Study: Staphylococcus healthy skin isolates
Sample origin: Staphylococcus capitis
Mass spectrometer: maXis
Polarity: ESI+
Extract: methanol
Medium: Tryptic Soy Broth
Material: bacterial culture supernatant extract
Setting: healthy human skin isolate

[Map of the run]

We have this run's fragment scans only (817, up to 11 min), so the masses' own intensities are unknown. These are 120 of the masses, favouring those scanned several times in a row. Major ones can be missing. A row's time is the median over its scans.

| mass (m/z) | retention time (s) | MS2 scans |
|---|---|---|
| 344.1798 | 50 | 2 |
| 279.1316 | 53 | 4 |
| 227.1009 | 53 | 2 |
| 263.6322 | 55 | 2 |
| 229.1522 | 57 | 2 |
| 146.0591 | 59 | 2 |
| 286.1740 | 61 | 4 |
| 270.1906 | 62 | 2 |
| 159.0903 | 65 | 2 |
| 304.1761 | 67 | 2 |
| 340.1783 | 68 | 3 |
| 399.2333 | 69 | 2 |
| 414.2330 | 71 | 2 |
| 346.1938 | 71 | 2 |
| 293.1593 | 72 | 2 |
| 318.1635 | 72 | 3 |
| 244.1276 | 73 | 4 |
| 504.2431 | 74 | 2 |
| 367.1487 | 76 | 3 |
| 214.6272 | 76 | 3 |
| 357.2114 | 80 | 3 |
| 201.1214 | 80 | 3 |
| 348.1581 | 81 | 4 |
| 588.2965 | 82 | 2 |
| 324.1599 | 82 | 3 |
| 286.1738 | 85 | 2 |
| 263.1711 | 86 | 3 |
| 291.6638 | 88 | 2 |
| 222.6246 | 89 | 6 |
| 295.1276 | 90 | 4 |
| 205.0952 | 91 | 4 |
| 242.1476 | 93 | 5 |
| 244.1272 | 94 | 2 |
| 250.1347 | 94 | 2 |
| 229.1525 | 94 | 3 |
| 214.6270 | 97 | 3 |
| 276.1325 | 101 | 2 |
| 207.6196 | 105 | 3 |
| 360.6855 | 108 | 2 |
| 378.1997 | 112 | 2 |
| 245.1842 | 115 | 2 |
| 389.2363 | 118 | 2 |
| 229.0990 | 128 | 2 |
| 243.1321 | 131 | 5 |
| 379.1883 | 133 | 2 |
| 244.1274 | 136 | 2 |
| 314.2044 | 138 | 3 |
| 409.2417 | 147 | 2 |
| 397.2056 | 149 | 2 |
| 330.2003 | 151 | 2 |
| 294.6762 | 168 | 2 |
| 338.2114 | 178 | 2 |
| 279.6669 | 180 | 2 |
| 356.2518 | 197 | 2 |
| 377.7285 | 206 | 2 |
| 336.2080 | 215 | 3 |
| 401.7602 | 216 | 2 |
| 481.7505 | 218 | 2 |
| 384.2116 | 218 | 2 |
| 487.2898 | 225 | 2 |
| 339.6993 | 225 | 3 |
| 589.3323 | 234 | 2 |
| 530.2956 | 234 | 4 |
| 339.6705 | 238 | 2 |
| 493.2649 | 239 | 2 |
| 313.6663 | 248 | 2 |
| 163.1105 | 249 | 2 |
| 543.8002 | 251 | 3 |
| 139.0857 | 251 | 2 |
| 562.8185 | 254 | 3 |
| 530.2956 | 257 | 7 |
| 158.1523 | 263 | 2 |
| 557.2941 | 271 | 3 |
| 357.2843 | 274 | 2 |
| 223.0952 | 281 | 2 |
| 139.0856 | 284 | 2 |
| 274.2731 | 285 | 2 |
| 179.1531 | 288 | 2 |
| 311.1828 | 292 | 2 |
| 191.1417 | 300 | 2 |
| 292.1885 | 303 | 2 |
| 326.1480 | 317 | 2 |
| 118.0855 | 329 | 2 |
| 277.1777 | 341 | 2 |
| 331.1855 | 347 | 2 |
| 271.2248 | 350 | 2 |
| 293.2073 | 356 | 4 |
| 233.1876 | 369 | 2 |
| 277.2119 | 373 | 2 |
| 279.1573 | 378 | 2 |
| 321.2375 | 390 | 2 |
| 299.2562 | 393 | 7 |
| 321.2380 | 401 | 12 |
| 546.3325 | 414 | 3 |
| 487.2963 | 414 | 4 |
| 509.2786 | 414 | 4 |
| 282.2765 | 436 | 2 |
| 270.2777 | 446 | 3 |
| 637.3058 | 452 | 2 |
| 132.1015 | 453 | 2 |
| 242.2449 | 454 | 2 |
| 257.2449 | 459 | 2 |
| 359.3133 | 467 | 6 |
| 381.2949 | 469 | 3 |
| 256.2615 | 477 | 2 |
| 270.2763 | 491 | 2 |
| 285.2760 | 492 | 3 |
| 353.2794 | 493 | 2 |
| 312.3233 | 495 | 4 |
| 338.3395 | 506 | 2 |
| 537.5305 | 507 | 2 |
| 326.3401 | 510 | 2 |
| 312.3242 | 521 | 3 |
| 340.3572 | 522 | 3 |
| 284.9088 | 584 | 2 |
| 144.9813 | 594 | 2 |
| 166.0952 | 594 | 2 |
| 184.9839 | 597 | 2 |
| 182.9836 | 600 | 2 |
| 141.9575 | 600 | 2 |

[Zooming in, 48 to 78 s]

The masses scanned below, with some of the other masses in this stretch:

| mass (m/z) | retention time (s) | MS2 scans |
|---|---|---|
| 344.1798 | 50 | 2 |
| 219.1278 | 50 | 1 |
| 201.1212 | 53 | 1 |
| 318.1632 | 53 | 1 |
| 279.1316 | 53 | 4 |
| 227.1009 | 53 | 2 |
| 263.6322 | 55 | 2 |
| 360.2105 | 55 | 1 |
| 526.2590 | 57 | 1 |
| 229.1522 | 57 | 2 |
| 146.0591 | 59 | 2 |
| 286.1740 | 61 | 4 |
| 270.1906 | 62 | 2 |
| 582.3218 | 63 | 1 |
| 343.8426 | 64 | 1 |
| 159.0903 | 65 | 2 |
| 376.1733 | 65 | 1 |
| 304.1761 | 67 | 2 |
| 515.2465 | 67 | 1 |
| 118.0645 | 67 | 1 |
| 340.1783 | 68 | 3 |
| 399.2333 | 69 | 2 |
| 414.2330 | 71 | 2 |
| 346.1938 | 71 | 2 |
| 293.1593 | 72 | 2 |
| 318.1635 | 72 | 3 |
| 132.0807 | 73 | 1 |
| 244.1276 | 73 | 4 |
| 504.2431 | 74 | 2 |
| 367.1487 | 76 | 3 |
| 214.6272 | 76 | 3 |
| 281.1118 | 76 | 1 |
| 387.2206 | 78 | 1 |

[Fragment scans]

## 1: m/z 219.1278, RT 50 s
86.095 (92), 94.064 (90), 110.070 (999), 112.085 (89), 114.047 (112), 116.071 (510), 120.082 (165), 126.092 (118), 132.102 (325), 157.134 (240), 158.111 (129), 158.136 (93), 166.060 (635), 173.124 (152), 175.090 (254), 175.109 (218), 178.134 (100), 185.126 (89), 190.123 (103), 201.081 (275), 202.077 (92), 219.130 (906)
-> The ion at 110.070 would be the monomer if this is a proton-bound dimer. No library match. Formula: undetermined. Precursor loses CH2O2 to 173.124. By mass alone: 86.095 C5H12N+.

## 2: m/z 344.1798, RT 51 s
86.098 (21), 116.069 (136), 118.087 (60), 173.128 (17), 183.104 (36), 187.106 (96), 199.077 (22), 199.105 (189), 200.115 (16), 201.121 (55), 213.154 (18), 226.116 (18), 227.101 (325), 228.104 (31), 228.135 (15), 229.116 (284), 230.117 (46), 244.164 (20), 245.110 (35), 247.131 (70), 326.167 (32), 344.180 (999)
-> Tentatively Pro-Glu-Val, CC(C)C(NC(=O)C(CCC(=O)O)NC(=O)C1CCCN1)C(=O)O or a related isomer (C15H25N3O6, [M+H]+). (p = 0.60).
Fragment ions: m/z 344.180 C15H26N3O6+ precursor | m/z 326.167 C15H24N3O5+ | m/z 245.110 C10H17N2O5+ | m/z 244.164 C11H22N3O3+ | m/z 229.116 C10H17N2O4+ | m/z 228.135 C10H18N3O3+ | m/z 227.101 C10H15N2O4+ | m/z 201.121 C9H17N2O3+ | m/z 199.077 C13H11O2+ | m/z 187.106 C8H15N2O3+ | m/z 173.128 C8H17N2O2+ | m/z 118.087 C5H12NO2+ | m/z 116.069 C5H10NO2+ | m/z 86.098 C5H12N+

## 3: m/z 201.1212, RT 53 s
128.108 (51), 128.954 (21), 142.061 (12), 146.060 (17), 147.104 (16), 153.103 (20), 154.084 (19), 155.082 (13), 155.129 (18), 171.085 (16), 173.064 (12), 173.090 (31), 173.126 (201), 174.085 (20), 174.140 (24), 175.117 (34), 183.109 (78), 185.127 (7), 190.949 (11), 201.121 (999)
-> Ion C9H17N2O3+, likely [M+H]+ of C9H16N2O3; structure open. This scan alone may not settle the call. (p = 0.78).
Ranked candidates for C9H16N2O3 [M+H]+: 5% Cyclo-(Ile-Ser), CCC(C)C1NC(=O)C(CO)NC1=O | 5% CC(C)CC1N=C(O)C(CO)N=C1O | 90% other
Fragment ions: m/z 201.121 C9H17N2O3+ precursor | m/z 173.126 C8H17N2O2+ | m/z 155.082 C7H11N2O2+ | m/z 153.103 C8H13N2O+ | m/z 128.108 C7H14NO+

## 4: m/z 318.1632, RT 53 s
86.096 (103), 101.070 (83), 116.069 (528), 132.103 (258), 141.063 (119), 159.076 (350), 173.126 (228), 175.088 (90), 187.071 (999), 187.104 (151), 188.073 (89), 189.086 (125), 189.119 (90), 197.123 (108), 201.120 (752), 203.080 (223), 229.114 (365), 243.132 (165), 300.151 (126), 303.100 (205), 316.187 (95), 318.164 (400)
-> Ion C13H24N3O6+, likely [M+H]+ of C13H23N3O6; structure open. This scan alone may not settle the call. (p = 0.85).
Fragment ions: m/z 318.164 C13H24N3O6+ precursor | m/z 300.151 C13H22N3O5+ | m/z 243.132 C11H19N2O4+ | m/z 203.080 C11H11N2O2+ | m/z 189.086 C7H13N2O4+ | m/z 187.071 C7H11N2O4+ | m/z 175.088 C10H11N2O+ | m/z 159.076 C6H11N2O3+ | m/z 132.103 C6H14NO2+ | m/z 116.069 C5H10NO2+ | m/z 101.070 C4H9N2O+ | m/z 86.096 C5H12N+

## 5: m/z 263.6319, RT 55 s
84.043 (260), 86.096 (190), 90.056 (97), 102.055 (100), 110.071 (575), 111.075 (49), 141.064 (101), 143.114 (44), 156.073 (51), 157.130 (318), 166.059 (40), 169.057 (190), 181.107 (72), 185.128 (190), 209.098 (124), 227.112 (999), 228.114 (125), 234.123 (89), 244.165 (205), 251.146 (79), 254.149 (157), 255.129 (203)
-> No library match. Formula: undetermined.

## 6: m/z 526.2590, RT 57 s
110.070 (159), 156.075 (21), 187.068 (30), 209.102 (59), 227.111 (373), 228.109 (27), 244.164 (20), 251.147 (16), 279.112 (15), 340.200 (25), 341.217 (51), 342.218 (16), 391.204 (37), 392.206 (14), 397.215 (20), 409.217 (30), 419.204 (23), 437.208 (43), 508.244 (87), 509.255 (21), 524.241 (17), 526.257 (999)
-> Tentatively CC(C)CC(NC(=O)CNC(=O)C(N)CCC(=O)O)C(=O)NC(Cc1cnc[nH]1)C(=O)NC(C)C(=O)O or a related isomer (C22H35N7O8, [M+H]+). (p = 0.51). Class: Polypeptides. This scan alone may not settle the call.
Ranked candidates for C22H35N7O8 [M+H]+: 22% CC(C)CC(NC(=O)CNC(=O)C(N)CCC(=O)O)C(=O)NC(Cc1cnc[nH]1)C(=O)NC(C)C(=O)O | 3% CCC(C)C(NC(=O)CNC(=O)C(N)CCC(=O)O)C(=O)NC(Cc1cnc[nH]1)C(=O)NC(C)C(=O)O (in silico) | 75% other
Fragment ions: m/z 526.257 C22H36N7O8+ precursor | m/z 419.204 C19H27N6O5+ | m/z 409.217 C18H29N6O5+ | m/z 244.164 C11H22N3O3+ | m/z 110.070 C5H8N3+

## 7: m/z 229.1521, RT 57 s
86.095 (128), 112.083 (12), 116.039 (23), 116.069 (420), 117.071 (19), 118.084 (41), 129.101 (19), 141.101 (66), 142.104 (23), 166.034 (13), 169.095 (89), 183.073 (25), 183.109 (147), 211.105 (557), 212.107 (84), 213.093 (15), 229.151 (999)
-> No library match. Formula: undetermined. Precursor loses C2H6O to 183.109. By mass alone: 116.069 C5H10NO2+, 86.095 C5H12N+.

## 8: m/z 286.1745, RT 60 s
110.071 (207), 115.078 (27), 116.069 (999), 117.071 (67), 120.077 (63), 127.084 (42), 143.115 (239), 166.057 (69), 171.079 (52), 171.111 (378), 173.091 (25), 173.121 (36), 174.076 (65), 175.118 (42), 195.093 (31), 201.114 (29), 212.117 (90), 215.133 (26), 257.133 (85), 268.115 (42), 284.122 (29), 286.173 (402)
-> Ion C13H24N3O4+, likely [M+H]+ of C13H23N3O4; structure open. (p = 0.96). Class: Carboxylic acids and derivatives.
Ranked candidates for C13H23N3O4 [M+H]+: 16% Gly-Leu-Pro, CC(C)CC(NC(=O)CN)C(=O)N1CCCC1C(=O)O | 7% Gly-Ile-Pro, CCC(C)C(NC(=O)CN)C(=O)N1CCCC1C(=O)O | 77% other
Fragment ions: m/z 286.173 C13H24N3O4+ precursor | m/z 174.076 C7H12NO4+ | m/z 171.111 C8H15N2O2+ | m/z 120.077 C3H10N3O2+ | m/z 116.069 C5H10NO2+ | m/z 110.071 C5H8N3+

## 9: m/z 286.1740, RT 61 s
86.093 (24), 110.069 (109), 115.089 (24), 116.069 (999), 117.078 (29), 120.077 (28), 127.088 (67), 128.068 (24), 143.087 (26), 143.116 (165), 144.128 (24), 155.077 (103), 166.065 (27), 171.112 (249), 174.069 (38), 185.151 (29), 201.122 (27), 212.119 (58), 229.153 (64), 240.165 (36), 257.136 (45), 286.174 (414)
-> Ion C13H24N3O4+, likely [M+H]+ of C13H23N3O4; structure open. (p = 0.97). Class: Carboxylic acids and derivatives.
Ranked candidates for C13H23N3O4 [M+H]+: 16% Gly-Leu-Pro, CC(C)CC(NC(=O)CN)C(=O)N1CCCC1C(=O)O | 7% Gly-Ile-Pro, CCC(C)C(NC(=O)CN)C(=O)N1CCCC1C(=O)O | 77% other
Fragment ions: m/z 286.174 C13H24N3O4+ precursor | m/z 229.153 C11H21N2O3+ | m/z 171.112 C8H15N2O2+ | m/z 143.116 C7H15N2O+ | m/z 127.088 C6H11N2O+ | m/z 116.069 C5H10NO2+ | m/z 110.069 C5H8N3+

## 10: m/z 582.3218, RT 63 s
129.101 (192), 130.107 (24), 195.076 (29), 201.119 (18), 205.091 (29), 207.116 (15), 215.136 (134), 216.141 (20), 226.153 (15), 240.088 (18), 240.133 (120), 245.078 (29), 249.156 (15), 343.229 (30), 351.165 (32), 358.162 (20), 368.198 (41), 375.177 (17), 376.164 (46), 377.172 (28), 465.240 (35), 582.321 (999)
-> Ion C26H44N7O8+, likely [M+H]+ of C26H43N7O8; structure open. (p = 0.82).
Ranked candidates for C26H43N7O8 [M+H]+: 15% CC(C)C(NC(=O)C1CCCN1C(=O)C(CCCCN)NC(=O)C(CCC(N)=O)NC(=O)C1CCC(=O)N1)C(=O)O (in silico) | 85% other
Fragment ions: m/z 582.321 C26H44N7O8+ precursor | m/z 465.240 C21H33N6O6+ | m/z 376.164 C17H22N5O5+ | m/z 249.156 C9H21N4O4+ | m/z 240.133 C11H18N3O3+ | m/z 207.116 C16H15+ | m/z 195.076 C9H11N2O3+

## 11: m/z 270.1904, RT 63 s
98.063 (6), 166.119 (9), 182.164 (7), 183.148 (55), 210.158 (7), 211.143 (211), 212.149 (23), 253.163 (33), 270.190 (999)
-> Tentatively cyclo(L-Leu-Arg), CC(C)CC1NC(=O)C(CCCNC(=N)N)NC1=O or a related isomer (C12H23N5O2, [M+H]+). (p = 0.51).
Ranked candidates for C12H23N5O2 [M+H]+: 36% cyclo(L-Leu-Arg), CC(C)CC1NC(=O)C(CCCNC(=N)N)NC1=O | 8% CCC(C)C1NC(=O)C(CCCNC(=N)N)NC1=O (in silico) | 56% other
Fragment ions: m/z 270.190 C12H24N5O2+ precursor | m/z 253.163 C12H21N4O2+ | m/z 211.143 C11H19N2O2+ | m/z 183.148 C10H19N2O+

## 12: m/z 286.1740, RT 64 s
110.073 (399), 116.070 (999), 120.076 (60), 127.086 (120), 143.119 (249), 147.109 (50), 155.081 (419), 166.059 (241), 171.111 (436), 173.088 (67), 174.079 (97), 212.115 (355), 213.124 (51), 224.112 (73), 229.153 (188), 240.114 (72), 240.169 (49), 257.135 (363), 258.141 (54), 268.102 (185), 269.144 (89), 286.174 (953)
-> Ion C13H24N3O4+, likely [M+H]+ of C13H23N3O4; structure open. (p = 0.95). Class: Carboxylic acids and derivatives.
Ranked candidates for C13H23N3O4 [M+H]+: 16% Gly-Leu-Pro, CC(C)CC(NC(=O)CN)C(=O)N1CCCC1C(=O)O | 7% Gly-Ile-Pro, CCC(C)C(NC(=O)CN)C(=O)N1CCCC1C(=O)O | 77% other
Fragment ions: m/z 286.174 C13H24N3O4+ precursor | m/z 240.169 C12H22N3O2+ | m/z 229.153 C11H21N2O3+ | m/z 213.124 C10H17N2O3+ | m/z 171.111 C8H15N2O2+ | m/z 155.081 C7H11N2O2+ | m/z 143.119 C7H15N2O+ | m/z 127.086 C6H11N2O+ | m/z 120.076 C3H10N3O2+ | m/z 116.070 C5H10NO2+

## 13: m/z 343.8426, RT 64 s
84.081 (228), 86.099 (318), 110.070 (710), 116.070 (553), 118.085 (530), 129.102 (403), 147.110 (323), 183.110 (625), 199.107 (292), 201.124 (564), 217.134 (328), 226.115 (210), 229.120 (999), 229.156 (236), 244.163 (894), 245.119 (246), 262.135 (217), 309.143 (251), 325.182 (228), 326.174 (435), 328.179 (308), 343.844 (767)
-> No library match. Formula: undetermined. By mass alone: 118.085 C5H12NO2+, 116.070 C5H10NO2+, 84.081 C5H10N+.

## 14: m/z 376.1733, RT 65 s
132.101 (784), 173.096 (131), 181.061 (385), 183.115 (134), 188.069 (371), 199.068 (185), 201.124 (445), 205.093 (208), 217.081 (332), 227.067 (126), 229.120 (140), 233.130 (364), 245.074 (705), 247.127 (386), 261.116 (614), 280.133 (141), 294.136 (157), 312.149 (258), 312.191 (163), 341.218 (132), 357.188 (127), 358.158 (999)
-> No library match. Formula: undetermined. Precursor loses C8H13NO5 to 173.096.

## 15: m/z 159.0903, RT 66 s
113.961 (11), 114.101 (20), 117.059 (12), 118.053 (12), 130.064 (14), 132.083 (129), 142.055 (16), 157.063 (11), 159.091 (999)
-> Ion formula C10H11N2+; adduct and structure open. This scan alone may not settle the call.

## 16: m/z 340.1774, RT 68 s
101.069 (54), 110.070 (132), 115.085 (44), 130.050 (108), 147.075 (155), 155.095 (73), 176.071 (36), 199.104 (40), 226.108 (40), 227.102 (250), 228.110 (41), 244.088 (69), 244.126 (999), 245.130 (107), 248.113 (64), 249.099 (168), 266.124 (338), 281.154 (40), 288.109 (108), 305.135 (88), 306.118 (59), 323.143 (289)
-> Tentative composition C18H22N5O2+. This scan alone may not settle the call. Much of the strong signal is not assigned to this ion.

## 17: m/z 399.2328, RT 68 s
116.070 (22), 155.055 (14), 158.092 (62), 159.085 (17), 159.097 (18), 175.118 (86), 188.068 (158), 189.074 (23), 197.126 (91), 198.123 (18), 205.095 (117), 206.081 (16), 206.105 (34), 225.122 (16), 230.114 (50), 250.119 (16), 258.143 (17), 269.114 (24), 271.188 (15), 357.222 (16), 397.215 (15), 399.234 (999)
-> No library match. Formula: undetermined. Precursor loses C2H2O to 357.222. By mass alone: 116.070 C5H10NO2+.

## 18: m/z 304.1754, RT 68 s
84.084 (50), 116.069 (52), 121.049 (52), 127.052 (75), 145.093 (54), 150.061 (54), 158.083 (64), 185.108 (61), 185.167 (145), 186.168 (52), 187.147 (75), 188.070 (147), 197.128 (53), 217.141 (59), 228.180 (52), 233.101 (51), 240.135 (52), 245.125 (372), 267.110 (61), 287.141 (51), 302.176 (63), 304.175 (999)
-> Ion formula C15H22N5O2+; adduct and structure open. This scan alone may not settle the call.

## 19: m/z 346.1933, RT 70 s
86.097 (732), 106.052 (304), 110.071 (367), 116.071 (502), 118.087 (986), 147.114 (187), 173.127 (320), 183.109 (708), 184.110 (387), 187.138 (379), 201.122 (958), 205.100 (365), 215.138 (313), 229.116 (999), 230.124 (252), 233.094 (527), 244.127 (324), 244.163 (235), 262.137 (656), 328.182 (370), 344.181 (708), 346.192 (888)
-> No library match. Formula: undetermined. Precursor loses H2O to 328.182. By mass alone: 118.087 C5H12NO2+, 116.071 C5H10NO2+, 86.097 C5H12N+.

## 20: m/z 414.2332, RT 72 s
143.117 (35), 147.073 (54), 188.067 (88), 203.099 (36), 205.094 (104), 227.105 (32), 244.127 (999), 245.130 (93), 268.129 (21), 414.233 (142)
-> Ion C18H32N5O6+, likely [M+H]+ of C18H31N5O6; structure open. (p = 0.97). Class: Polypeptides.
Ranked candidates for C18H31N5O6 [M+H]+: 6% CC(N)C(=O)NC(C(=O)N1CCCC1C(=O)NC(CCC(N)=O)C(=O)O)C(C)C (in silico) | 6% CCC(C)C(NC(=O)CN)C(=O)N1CCCC1C(=O)NC(CCC(N)=O)C(=O)O (in silico) | 4% CC(C)CC(NC(=O)CN)C(=O)N1CCCC1C(=O)NC(CCC(N)=O)C(=O)O (in silico) | 84% other
Fragment ions: m/z 414.233 C18H32N5O6+ precursor | m/z 188.067 C6H10N3O4+

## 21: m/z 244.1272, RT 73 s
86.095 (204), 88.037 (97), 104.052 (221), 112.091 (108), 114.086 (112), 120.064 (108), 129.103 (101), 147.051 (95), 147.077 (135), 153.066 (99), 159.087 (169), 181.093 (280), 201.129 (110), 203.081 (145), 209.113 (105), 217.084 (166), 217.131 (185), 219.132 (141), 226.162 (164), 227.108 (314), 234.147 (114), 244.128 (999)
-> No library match. Formula: undetermined. Precursor loses C3H9NO2 to 153.066. By mass alone: 120.064 C4H10NO3+, 86.095 C5H12N+.

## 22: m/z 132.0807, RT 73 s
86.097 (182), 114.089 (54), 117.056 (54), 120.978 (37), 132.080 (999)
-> Tentative composition C9H10N+.

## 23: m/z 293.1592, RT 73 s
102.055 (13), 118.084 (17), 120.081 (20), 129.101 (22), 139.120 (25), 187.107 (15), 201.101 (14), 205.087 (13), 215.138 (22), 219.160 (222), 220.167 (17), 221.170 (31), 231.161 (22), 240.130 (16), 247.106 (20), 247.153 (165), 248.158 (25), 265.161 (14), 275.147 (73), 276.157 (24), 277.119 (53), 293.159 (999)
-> Tentative composition C14H21N4O3+. (p = 0.78).
Fragment ions: m/z 293.159 C14H21N4O3+ precursor | m/z 275.147 C14H19N4O2+ | m/z 247.153 C13H19N4O+ | m/z 247.106 C13H15N2O3+ | m/z 231.161 C13H19N4+ | m/z 219.160 C12H19N4+ | m/z 215.138 C10H19N2O3+ | m/z 205.087 C12H13O3+ | m/z 201.101 C12H13N2O+ | m/z 187.107 C8H15N2O3+ | m/z 129.101 C6H13N2O+ | m/z 120.081 C8H10N+ | m/z 102.055 C4H8NO2+

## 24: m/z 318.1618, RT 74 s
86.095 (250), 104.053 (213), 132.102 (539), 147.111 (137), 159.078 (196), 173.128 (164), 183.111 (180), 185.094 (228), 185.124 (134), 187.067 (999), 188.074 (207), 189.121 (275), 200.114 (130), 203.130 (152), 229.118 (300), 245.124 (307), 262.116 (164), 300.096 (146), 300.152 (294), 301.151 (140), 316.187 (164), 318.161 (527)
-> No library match. Formula: undetermined. Precursor loses H2O to 300.152, C5H7NO3 to 189.121. By mass alone: 86.095 C5H12N+.

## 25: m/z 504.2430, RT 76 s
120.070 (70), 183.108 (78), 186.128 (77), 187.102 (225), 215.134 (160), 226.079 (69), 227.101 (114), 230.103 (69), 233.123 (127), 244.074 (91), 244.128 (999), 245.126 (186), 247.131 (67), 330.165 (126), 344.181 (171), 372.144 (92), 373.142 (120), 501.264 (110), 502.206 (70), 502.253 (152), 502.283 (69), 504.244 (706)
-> Ion C24H34N5O7+, likely [M+H]+ of C24H33N5O7; structure open. This scan alone may not settle the call. (p = 0.89).
Ranked candidates for C24H33N5O7 [M+H]+: 13% NC(=O)CCC(NC(=O)C1CCCN1C(=O)C(Cc1ccc(O)cc1)NC(=O)C1CCCN1)C(=O)O (in silico) | 87% other
Fragment ions: m/z 504.244 C24H34N5O7+ precursor | m/z 344.181 C15H26N3O6+ | m/z 330.165 C14H24N3O6+ | m/z 244.128 C10H18N3O4+ | m/z 244.074 C17H10NO+ | m/z 233.123 C8H17N4O4+ | m/z 186.128 C13H16N+ | m/z 183.108 C4H15N4O4+

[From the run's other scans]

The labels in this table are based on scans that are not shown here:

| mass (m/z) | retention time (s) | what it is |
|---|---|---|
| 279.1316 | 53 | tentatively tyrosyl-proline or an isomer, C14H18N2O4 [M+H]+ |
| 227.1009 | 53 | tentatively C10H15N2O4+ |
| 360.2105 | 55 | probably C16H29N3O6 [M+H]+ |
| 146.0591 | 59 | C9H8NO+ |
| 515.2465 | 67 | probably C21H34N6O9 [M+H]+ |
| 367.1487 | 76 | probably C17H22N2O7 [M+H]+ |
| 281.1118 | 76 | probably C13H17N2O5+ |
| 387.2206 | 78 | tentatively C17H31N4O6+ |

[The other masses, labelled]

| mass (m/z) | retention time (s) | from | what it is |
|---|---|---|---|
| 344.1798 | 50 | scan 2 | tentatively Pro-Glu-Val or an isomer, C15H25N3O6 [M+H]+ |
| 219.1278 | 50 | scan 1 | no label |
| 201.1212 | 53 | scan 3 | probably C9H16N2O3 [M+H]+ |
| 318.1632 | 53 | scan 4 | probably C13H23N3O6 [M+H]+ |
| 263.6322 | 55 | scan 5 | no label |
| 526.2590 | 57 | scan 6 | tentatively CC(C)CC(NC(=O)CNC(=O)C(N)CCC(=O)O)C(=O)NC(Cc1cnc[nH]1)C(=O)NC(C)C(=O)O or an isomer, C22H35N7O8 [M+H]+ |
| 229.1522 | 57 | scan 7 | no label |
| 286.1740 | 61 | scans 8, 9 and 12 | probably C13H23N3O4 [M+H]+ |
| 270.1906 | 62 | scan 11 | tentatively cyclo(L-Leu-Arg) or an isomer, C12H23N5O2 [M+H]+ |
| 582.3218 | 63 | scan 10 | probably C26H43N7O8 [M+H]+ |
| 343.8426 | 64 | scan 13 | no label |
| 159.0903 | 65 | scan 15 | probably C10H11N2+ |
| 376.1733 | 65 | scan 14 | no label |
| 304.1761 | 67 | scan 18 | probably C15H22N5O2+ |
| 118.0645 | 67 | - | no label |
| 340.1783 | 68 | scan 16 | tentatively C18H22N5O2+ (the spectrum may be mixed) |
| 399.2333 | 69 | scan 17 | no label |
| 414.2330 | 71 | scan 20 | probably C18H31N5O6 [M+H]+ |
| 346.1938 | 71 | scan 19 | no label |
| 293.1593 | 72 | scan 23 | tentatively C14H21N4O3+ |
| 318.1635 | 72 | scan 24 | no label |
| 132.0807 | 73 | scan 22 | tentatively C9H10N+ |
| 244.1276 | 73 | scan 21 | no label |
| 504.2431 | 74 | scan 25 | probably C24H33N5O7 [M+H]+ |
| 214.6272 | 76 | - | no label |